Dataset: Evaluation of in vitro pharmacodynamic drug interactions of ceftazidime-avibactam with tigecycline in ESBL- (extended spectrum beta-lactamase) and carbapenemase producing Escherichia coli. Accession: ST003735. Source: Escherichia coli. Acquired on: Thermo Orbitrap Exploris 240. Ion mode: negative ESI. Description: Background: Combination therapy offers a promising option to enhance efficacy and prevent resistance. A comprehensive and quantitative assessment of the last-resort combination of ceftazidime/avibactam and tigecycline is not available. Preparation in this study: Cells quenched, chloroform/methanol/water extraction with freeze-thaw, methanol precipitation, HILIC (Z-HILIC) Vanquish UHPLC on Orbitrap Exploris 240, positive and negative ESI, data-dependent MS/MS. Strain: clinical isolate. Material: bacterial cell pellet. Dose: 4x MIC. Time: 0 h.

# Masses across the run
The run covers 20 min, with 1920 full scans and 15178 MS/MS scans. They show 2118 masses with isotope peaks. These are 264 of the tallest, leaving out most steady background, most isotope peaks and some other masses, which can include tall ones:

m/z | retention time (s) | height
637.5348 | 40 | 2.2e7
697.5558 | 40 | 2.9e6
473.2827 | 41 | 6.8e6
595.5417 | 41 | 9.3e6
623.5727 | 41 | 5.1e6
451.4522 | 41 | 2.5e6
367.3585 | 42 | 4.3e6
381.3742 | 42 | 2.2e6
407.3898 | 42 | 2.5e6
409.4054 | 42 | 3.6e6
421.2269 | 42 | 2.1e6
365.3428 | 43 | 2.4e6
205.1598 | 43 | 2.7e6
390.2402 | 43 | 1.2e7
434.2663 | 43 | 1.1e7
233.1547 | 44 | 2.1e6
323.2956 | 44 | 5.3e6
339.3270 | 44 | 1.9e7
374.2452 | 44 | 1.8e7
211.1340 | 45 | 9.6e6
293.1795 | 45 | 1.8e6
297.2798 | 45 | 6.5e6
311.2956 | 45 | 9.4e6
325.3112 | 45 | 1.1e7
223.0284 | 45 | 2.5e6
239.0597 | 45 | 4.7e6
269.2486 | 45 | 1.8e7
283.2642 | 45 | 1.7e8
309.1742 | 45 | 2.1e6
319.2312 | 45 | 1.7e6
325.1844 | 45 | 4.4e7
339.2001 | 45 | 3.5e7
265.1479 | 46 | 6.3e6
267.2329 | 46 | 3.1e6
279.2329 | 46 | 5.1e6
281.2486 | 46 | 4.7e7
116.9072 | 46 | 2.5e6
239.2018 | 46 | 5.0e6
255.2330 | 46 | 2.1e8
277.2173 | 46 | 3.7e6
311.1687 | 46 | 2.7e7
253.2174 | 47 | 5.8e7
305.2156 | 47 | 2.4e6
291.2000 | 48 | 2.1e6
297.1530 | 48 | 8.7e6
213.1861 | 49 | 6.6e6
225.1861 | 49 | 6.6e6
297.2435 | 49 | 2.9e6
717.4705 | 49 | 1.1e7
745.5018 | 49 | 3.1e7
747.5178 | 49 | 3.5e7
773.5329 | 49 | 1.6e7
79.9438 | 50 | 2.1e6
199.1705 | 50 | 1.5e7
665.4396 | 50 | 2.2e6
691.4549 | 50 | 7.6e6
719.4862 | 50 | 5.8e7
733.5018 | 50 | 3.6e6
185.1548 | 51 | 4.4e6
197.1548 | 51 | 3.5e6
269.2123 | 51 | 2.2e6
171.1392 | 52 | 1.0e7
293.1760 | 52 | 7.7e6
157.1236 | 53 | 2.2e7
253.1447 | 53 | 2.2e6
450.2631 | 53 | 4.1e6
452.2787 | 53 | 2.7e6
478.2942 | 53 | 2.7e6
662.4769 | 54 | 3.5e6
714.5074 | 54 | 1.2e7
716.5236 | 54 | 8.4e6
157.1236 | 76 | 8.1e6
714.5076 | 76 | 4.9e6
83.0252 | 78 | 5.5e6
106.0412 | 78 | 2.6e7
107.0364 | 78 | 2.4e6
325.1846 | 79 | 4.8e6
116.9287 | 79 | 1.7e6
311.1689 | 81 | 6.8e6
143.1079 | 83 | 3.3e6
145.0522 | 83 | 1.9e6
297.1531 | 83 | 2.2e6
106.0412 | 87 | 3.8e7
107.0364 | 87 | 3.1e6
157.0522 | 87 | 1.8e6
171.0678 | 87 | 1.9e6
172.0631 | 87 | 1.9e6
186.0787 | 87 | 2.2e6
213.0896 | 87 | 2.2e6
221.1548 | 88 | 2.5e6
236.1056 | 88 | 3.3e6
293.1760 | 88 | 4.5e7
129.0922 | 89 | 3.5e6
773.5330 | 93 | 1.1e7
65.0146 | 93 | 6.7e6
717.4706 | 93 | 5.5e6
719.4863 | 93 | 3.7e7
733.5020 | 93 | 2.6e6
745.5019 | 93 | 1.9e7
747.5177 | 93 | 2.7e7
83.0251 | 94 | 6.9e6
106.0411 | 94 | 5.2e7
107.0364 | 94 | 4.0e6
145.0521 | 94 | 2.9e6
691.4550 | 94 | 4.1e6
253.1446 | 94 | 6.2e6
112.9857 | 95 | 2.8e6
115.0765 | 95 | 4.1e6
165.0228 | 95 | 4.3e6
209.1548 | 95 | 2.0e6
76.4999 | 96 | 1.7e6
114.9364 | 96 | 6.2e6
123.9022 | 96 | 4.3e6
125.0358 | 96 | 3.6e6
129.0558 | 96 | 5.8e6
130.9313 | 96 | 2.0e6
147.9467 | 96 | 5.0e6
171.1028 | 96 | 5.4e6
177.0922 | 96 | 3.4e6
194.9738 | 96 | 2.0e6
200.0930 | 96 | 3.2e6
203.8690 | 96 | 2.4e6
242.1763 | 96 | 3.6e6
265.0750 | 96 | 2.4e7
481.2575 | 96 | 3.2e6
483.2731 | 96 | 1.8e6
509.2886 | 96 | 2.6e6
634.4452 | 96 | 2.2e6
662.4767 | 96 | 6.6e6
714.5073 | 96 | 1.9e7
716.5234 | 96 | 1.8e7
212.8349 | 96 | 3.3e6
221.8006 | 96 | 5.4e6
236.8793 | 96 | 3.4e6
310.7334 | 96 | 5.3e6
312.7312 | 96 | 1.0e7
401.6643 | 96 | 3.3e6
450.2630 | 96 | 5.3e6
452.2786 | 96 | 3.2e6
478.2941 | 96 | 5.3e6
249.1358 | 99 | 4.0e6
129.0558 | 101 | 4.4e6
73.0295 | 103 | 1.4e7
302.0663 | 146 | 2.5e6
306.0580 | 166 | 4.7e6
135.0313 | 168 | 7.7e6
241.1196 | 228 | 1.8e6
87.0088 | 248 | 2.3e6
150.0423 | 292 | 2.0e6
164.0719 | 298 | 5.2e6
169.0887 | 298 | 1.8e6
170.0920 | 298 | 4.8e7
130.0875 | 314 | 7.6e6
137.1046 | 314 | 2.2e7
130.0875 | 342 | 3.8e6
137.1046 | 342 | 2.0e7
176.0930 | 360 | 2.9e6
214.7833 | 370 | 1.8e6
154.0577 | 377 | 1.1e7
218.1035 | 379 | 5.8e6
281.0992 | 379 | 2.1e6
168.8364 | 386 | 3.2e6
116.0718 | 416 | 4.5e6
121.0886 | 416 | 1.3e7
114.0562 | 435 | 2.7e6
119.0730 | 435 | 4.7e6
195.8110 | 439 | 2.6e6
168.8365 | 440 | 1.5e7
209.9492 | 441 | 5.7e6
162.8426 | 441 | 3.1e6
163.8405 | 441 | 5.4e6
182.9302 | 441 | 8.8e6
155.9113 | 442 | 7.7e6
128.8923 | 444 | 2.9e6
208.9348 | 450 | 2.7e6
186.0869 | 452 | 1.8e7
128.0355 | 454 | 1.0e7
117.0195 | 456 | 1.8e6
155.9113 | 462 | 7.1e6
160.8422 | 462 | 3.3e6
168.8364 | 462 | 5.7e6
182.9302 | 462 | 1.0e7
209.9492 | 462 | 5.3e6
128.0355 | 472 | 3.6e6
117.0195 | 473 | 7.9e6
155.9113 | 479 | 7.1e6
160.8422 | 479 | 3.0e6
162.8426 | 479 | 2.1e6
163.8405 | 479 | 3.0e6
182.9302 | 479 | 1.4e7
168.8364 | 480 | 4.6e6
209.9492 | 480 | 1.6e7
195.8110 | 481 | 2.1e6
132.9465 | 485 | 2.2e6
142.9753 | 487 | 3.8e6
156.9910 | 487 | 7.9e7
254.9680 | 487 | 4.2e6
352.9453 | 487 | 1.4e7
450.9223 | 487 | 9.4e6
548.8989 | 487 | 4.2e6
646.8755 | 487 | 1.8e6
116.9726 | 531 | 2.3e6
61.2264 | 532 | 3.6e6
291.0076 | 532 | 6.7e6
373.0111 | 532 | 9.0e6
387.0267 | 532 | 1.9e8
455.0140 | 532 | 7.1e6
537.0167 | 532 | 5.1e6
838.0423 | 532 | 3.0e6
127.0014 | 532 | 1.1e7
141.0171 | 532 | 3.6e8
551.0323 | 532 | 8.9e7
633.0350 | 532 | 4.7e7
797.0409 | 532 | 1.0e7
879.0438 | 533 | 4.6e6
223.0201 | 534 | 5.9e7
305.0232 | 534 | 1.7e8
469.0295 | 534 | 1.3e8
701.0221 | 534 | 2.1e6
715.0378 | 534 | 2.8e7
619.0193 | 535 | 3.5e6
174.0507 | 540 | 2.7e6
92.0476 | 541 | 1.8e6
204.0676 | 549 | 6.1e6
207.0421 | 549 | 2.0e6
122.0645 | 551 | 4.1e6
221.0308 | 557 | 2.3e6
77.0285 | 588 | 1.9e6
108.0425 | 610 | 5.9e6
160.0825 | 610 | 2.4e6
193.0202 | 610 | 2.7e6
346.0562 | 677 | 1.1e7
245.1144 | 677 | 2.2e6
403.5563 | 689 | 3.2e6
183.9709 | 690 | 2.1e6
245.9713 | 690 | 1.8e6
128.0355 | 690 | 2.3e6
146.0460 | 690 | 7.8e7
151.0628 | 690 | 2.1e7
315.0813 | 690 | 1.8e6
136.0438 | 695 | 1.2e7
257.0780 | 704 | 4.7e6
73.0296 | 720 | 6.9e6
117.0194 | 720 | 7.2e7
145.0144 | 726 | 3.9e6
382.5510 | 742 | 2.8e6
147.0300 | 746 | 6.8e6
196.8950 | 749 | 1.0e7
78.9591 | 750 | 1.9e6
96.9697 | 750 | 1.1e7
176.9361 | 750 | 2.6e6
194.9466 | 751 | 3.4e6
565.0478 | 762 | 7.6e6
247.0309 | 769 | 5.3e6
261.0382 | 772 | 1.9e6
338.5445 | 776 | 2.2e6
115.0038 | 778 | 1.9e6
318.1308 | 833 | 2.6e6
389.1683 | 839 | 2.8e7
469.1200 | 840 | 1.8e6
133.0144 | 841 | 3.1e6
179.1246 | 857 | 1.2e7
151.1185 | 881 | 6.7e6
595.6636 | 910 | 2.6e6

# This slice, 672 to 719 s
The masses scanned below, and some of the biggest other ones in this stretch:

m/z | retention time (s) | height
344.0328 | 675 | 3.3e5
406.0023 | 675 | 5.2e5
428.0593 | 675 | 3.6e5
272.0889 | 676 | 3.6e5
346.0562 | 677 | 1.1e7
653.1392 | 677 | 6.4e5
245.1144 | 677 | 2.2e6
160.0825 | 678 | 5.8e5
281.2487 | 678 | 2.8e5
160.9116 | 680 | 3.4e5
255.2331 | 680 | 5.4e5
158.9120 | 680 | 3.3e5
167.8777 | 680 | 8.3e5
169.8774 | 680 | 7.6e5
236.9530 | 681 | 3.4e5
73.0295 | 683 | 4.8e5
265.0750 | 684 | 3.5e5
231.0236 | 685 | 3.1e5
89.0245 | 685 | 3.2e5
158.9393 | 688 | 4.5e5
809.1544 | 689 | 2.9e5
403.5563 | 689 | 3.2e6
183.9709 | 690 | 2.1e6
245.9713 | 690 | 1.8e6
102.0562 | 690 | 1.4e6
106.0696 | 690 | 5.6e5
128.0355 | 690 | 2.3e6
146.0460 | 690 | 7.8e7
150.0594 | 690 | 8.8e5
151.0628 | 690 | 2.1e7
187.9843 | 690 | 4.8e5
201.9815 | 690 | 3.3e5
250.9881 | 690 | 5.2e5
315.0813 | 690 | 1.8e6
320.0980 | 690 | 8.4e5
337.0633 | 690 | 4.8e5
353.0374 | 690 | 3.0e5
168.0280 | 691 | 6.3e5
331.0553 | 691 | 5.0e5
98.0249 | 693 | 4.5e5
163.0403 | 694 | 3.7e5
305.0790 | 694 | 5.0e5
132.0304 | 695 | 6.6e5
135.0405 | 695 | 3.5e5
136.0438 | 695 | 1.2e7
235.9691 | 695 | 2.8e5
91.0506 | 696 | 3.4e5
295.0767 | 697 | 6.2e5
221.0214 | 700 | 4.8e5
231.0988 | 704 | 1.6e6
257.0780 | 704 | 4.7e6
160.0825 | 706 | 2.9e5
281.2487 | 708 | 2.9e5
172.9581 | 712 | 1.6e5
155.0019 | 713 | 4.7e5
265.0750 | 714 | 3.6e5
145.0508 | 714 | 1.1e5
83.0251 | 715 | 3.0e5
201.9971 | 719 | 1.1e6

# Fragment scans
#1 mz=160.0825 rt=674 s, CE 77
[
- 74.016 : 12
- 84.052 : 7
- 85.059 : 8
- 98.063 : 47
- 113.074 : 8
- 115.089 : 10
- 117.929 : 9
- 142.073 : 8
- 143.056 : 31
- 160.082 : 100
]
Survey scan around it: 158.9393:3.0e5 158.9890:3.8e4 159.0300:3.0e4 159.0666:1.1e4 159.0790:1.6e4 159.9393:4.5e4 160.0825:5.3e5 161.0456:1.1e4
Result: Precursor loses NH3 to 143.056, H2O to 142.073.

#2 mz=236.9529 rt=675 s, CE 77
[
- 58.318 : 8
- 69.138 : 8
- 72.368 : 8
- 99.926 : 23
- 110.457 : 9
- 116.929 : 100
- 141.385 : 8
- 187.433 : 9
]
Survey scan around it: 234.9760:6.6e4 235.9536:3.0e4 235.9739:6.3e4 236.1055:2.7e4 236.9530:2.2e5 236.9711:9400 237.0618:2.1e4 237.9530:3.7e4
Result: Likely inorganic or metal-containing ion. A better scan would help confirm this. Estimated probability 0.78.

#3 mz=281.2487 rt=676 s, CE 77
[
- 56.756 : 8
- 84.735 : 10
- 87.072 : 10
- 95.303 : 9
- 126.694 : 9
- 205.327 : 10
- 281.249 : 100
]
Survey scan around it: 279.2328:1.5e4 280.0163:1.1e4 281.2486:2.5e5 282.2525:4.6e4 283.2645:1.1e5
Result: Ion formula C18H33O2-; adduct and structure open. A better scan would help confirm this.

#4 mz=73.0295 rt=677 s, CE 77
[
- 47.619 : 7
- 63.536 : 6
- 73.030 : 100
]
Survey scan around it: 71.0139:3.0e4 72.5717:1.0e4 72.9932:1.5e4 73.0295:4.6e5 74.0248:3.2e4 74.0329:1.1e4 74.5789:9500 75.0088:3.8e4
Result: Tentative composition C3H5O2-. A better scan would help confirm this.

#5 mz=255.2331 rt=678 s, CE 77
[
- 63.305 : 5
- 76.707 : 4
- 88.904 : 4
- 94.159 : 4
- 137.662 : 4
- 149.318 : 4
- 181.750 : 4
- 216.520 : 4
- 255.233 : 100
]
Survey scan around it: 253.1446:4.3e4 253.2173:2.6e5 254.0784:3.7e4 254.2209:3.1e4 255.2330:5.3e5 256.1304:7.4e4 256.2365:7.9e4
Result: Tentative composition C16H31O2-. A better scan would help confirm this.

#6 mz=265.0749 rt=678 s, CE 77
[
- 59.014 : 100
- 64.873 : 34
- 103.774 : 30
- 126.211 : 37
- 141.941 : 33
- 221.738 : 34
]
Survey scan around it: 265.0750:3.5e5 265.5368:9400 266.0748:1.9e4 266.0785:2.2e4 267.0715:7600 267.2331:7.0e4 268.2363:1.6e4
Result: Tentative composition C10H17O6S-. A better scan would help confirm this. Much of the strong signal is not assigned to this ion.

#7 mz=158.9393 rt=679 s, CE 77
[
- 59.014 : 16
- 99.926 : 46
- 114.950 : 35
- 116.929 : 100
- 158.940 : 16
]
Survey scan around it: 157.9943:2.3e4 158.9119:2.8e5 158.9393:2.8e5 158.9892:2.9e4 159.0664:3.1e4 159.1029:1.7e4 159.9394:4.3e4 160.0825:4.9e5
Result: Likely inorganic or metal-containing ion. Estimated probability 0.80. The spectrum may be mixed.

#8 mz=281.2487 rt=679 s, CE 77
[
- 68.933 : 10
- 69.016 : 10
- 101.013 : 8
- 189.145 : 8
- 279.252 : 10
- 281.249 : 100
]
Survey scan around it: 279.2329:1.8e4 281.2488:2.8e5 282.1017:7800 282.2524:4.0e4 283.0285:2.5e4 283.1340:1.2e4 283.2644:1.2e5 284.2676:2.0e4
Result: Ion formula C18H33O2-; adduct and structure open.

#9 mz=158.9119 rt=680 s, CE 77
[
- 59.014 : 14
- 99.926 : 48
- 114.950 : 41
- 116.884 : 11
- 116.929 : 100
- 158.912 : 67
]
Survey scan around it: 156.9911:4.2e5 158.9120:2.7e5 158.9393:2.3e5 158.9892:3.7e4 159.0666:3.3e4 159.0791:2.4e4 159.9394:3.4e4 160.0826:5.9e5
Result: Likely inorganic or metal-containing ion. Estimated probability 0.80. The spectrum may be mixed.

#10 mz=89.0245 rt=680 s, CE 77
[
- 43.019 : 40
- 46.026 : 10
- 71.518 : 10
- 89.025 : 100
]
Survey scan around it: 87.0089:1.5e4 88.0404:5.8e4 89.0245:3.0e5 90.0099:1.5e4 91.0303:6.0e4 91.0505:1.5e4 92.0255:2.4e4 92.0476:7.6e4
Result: Ion formula C3H5O3-; adduct and structure open. A better scan would help confirm this. Estimated probability 0.98.
Annotated peaks: 89.025 C3H5O3- precursor; 43.019 C2H3O- (loss of CH2O2)

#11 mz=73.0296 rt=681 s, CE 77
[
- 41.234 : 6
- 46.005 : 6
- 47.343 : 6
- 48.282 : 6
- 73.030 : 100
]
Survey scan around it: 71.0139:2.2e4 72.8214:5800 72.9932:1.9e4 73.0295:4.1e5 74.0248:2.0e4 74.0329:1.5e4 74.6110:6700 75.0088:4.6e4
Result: Tentative composition C3H5O2-. A better scan would help confirm this.

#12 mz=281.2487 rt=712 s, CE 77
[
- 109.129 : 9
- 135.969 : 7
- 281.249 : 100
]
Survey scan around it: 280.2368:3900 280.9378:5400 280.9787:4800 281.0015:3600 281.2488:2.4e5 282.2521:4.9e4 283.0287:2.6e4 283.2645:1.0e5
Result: Ion formula C18H33O2-; adduct and structure open. A better scan would help confirm this.

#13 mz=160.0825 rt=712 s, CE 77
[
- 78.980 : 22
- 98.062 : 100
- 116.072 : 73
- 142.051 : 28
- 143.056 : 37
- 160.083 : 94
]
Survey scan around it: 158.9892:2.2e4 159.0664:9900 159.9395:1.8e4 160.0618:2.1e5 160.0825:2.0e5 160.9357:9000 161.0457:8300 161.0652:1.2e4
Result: Precursor loses NH3 to 143.056. The spectrum may be mixed.

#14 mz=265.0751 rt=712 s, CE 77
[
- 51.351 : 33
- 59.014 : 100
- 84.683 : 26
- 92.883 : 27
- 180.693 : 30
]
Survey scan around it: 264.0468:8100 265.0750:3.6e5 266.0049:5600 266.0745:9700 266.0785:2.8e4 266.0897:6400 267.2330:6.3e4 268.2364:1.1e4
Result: Ion formula C10H17O6S-; adduct and structure open. A better scan would help confirm this. Much of the strong signal is not assigned to this ion.

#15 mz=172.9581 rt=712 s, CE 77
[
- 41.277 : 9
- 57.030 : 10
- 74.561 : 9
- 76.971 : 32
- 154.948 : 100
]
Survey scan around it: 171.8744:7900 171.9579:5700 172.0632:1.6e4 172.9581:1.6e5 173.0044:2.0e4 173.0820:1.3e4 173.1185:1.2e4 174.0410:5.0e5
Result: Ion formula C2H5O5S2-; adduct and structure open. A better scan would help confirm this. Estimated probability 0.93.
Annotated peaks: 154.948 C2H3O4S2- (loss of H2O); 76.971 CHO2S- (loss of CH4O3S)

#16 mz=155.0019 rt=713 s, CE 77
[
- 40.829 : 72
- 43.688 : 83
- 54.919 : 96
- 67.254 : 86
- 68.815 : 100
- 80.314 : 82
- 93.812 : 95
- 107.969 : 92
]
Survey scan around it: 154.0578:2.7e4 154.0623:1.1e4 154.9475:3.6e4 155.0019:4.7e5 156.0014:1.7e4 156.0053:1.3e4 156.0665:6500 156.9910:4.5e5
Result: Tentative composition C3H7O5S-. A better scan would help confirm this. Much of the strong signal is not assigned to this ion.

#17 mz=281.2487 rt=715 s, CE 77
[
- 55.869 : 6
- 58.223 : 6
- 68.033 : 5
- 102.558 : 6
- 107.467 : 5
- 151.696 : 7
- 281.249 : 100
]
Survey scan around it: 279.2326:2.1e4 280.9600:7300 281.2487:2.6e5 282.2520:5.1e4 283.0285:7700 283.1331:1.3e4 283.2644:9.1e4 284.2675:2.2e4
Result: Ion formula C18H33O2-; adduct and structure open. A better scan would help confirm this.

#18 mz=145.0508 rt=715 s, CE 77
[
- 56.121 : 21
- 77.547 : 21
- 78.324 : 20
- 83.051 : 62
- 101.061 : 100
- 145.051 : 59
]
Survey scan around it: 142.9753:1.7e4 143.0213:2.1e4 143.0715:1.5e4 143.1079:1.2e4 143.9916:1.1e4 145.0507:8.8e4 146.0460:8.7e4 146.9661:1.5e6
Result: Ion formula C6H9O4-; adduct and structure open. Estimated probability 1.00.
Annotated peaks: 145.051 C6H9O4- precursor; 101.061 C5H9O2- (loss of CO2); 83.051 C5H7O- (loss of CH2O3)

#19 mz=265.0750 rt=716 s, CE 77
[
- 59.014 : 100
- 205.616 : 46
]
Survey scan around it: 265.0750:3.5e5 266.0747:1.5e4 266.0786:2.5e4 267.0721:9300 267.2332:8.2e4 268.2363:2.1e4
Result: Ion formula C10H17O6S-; adduct and structure open. A better scan would help confirm this. Estimated probability 0.92.
Annotated peaks: 59.014 C2H3O2-

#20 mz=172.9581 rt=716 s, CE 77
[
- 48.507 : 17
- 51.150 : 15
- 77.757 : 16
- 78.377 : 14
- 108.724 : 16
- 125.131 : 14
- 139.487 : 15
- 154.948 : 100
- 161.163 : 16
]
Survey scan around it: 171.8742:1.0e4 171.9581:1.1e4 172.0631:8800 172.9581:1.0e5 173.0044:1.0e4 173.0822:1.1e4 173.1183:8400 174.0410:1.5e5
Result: Ion formula C2H5O5S2-; adduct and structure open. A better scan would help confirm this. Much of the strong signal is not assigned to this ion.

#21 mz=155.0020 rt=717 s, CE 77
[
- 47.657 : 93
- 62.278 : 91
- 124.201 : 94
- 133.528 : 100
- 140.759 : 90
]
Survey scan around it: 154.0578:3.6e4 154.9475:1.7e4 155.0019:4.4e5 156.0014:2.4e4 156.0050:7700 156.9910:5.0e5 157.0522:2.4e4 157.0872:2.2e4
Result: Tentative composition C3H7O5S-. A better scan would help confirm this. Much of the strong signal is not assigned to this ion.

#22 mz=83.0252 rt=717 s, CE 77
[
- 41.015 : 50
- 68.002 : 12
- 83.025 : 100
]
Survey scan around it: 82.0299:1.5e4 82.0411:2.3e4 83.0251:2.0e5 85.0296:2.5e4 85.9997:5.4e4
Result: Ion C3H3N2O-, likely [M-H]- of C3H4N2O; structure open. Estimated probability 0.99.
Possible structures for C3H4N2O [M-H]- (probability): N-cyanoacetamide, CC(=O)NC#N: 39%; something else: 61%
Annotated peaks: 83.025 C3H3N2O- precursor; 68.002 C2N2O-•

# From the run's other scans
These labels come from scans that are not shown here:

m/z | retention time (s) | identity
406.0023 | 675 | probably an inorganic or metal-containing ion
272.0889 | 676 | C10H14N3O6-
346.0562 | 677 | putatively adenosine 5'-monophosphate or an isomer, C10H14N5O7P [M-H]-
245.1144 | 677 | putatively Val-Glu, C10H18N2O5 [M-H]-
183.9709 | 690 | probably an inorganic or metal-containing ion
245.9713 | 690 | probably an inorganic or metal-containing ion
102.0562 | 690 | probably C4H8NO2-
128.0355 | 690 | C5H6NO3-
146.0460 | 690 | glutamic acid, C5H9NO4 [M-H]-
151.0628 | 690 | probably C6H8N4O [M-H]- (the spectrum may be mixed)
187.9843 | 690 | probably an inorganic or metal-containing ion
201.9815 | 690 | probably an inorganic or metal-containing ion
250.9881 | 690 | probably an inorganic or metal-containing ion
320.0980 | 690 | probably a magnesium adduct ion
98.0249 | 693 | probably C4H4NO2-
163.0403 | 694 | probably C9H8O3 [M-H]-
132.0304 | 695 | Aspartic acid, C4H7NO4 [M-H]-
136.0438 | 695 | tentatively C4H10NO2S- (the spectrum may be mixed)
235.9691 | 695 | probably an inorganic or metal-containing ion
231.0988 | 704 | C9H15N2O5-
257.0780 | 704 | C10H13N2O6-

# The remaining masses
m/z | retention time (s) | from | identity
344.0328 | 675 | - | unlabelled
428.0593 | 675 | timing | probably [M-H+CH3COONa]- of the molecule that gives 346.0562 (putatively adenosine 5'-monophosphate or an isomer)
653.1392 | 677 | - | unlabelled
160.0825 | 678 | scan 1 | unlabelled
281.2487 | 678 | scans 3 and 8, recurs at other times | probably C18H33O2- (perhaps background, or a peak's tail)
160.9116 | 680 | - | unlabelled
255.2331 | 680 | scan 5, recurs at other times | tentatively C16H31O2- (perhaps background, or a peak's tail)
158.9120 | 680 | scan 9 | probably an inorganic or metal-containing ion
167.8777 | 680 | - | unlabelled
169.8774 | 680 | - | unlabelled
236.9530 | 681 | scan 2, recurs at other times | probably an inorganic or metal-containing ion (perhaps background, or a peak's tail)
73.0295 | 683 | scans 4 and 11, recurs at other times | tentatively C3H5O2- (perhaps background, or a peak's tail)
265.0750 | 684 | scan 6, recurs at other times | tentatively C10H17O6S- (the spectrum may be mixed) (perhaps background, or a peak's tail)
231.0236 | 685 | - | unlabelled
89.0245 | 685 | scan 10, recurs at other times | probably C3H5O3- (perhaps background, or a peak's tail)
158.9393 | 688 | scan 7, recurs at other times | probably an inorganic or metal-containing ion (perhaps background, or a peak's tail)
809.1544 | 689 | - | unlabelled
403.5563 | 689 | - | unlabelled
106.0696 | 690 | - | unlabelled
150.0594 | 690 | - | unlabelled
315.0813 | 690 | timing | probably [2M+Na-2H]- of the molecule that gives 146.0460 (glutamic acid)
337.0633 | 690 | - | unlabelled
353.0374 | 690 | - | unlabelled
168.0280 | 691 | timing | probably [M+Na-2H]- of the molecule that gives 146.0460 (glutamic acid)
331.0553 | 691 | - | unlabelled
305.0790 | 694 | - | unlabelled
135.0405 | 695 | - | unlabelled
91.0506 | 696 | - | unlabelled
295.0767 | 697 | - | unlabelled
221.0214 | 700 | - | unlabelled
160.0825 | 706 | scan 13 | unlabelled
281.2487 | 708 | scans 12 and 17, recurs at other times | probably C18H33O2- (perhaps background, or a peak's tail)
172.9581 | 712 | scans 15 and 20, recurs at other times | probably C2H5O5S2- (perhaps background, or a peak's tail)
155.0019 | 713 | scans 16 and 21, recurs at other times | tentatively C3H7O5S- (the spectrum may be mixed) (perhaps background, or a peak's tail)
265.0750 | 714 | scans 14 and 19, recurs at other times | probably C10H17O6S- (the spectrum may be mixed) (perhaps background, or a peak's tail)
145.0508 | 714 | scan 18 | C6H9O4-
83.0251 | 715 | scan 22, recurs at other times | probably C3H4N2O [M-H]- (perhaps background, or a peak's tail)
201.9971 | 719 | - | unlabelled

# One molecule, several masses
- At 677 s, 2 masses probably come from one molecule, putatively adenosine 5'-monophosphate or an isomer (C10H14N5O7P): 346.0562 [M-H]- and 428.0593 [M-H+CH3COONa]-.
- At 690 s, 3 masses probably come from one molecule, glutamic acid (C5H9NO4): 146.0460 [M-H]-, 168.0280 [M+Na-2H]- and 315.0813 [2M+Na-2H]-.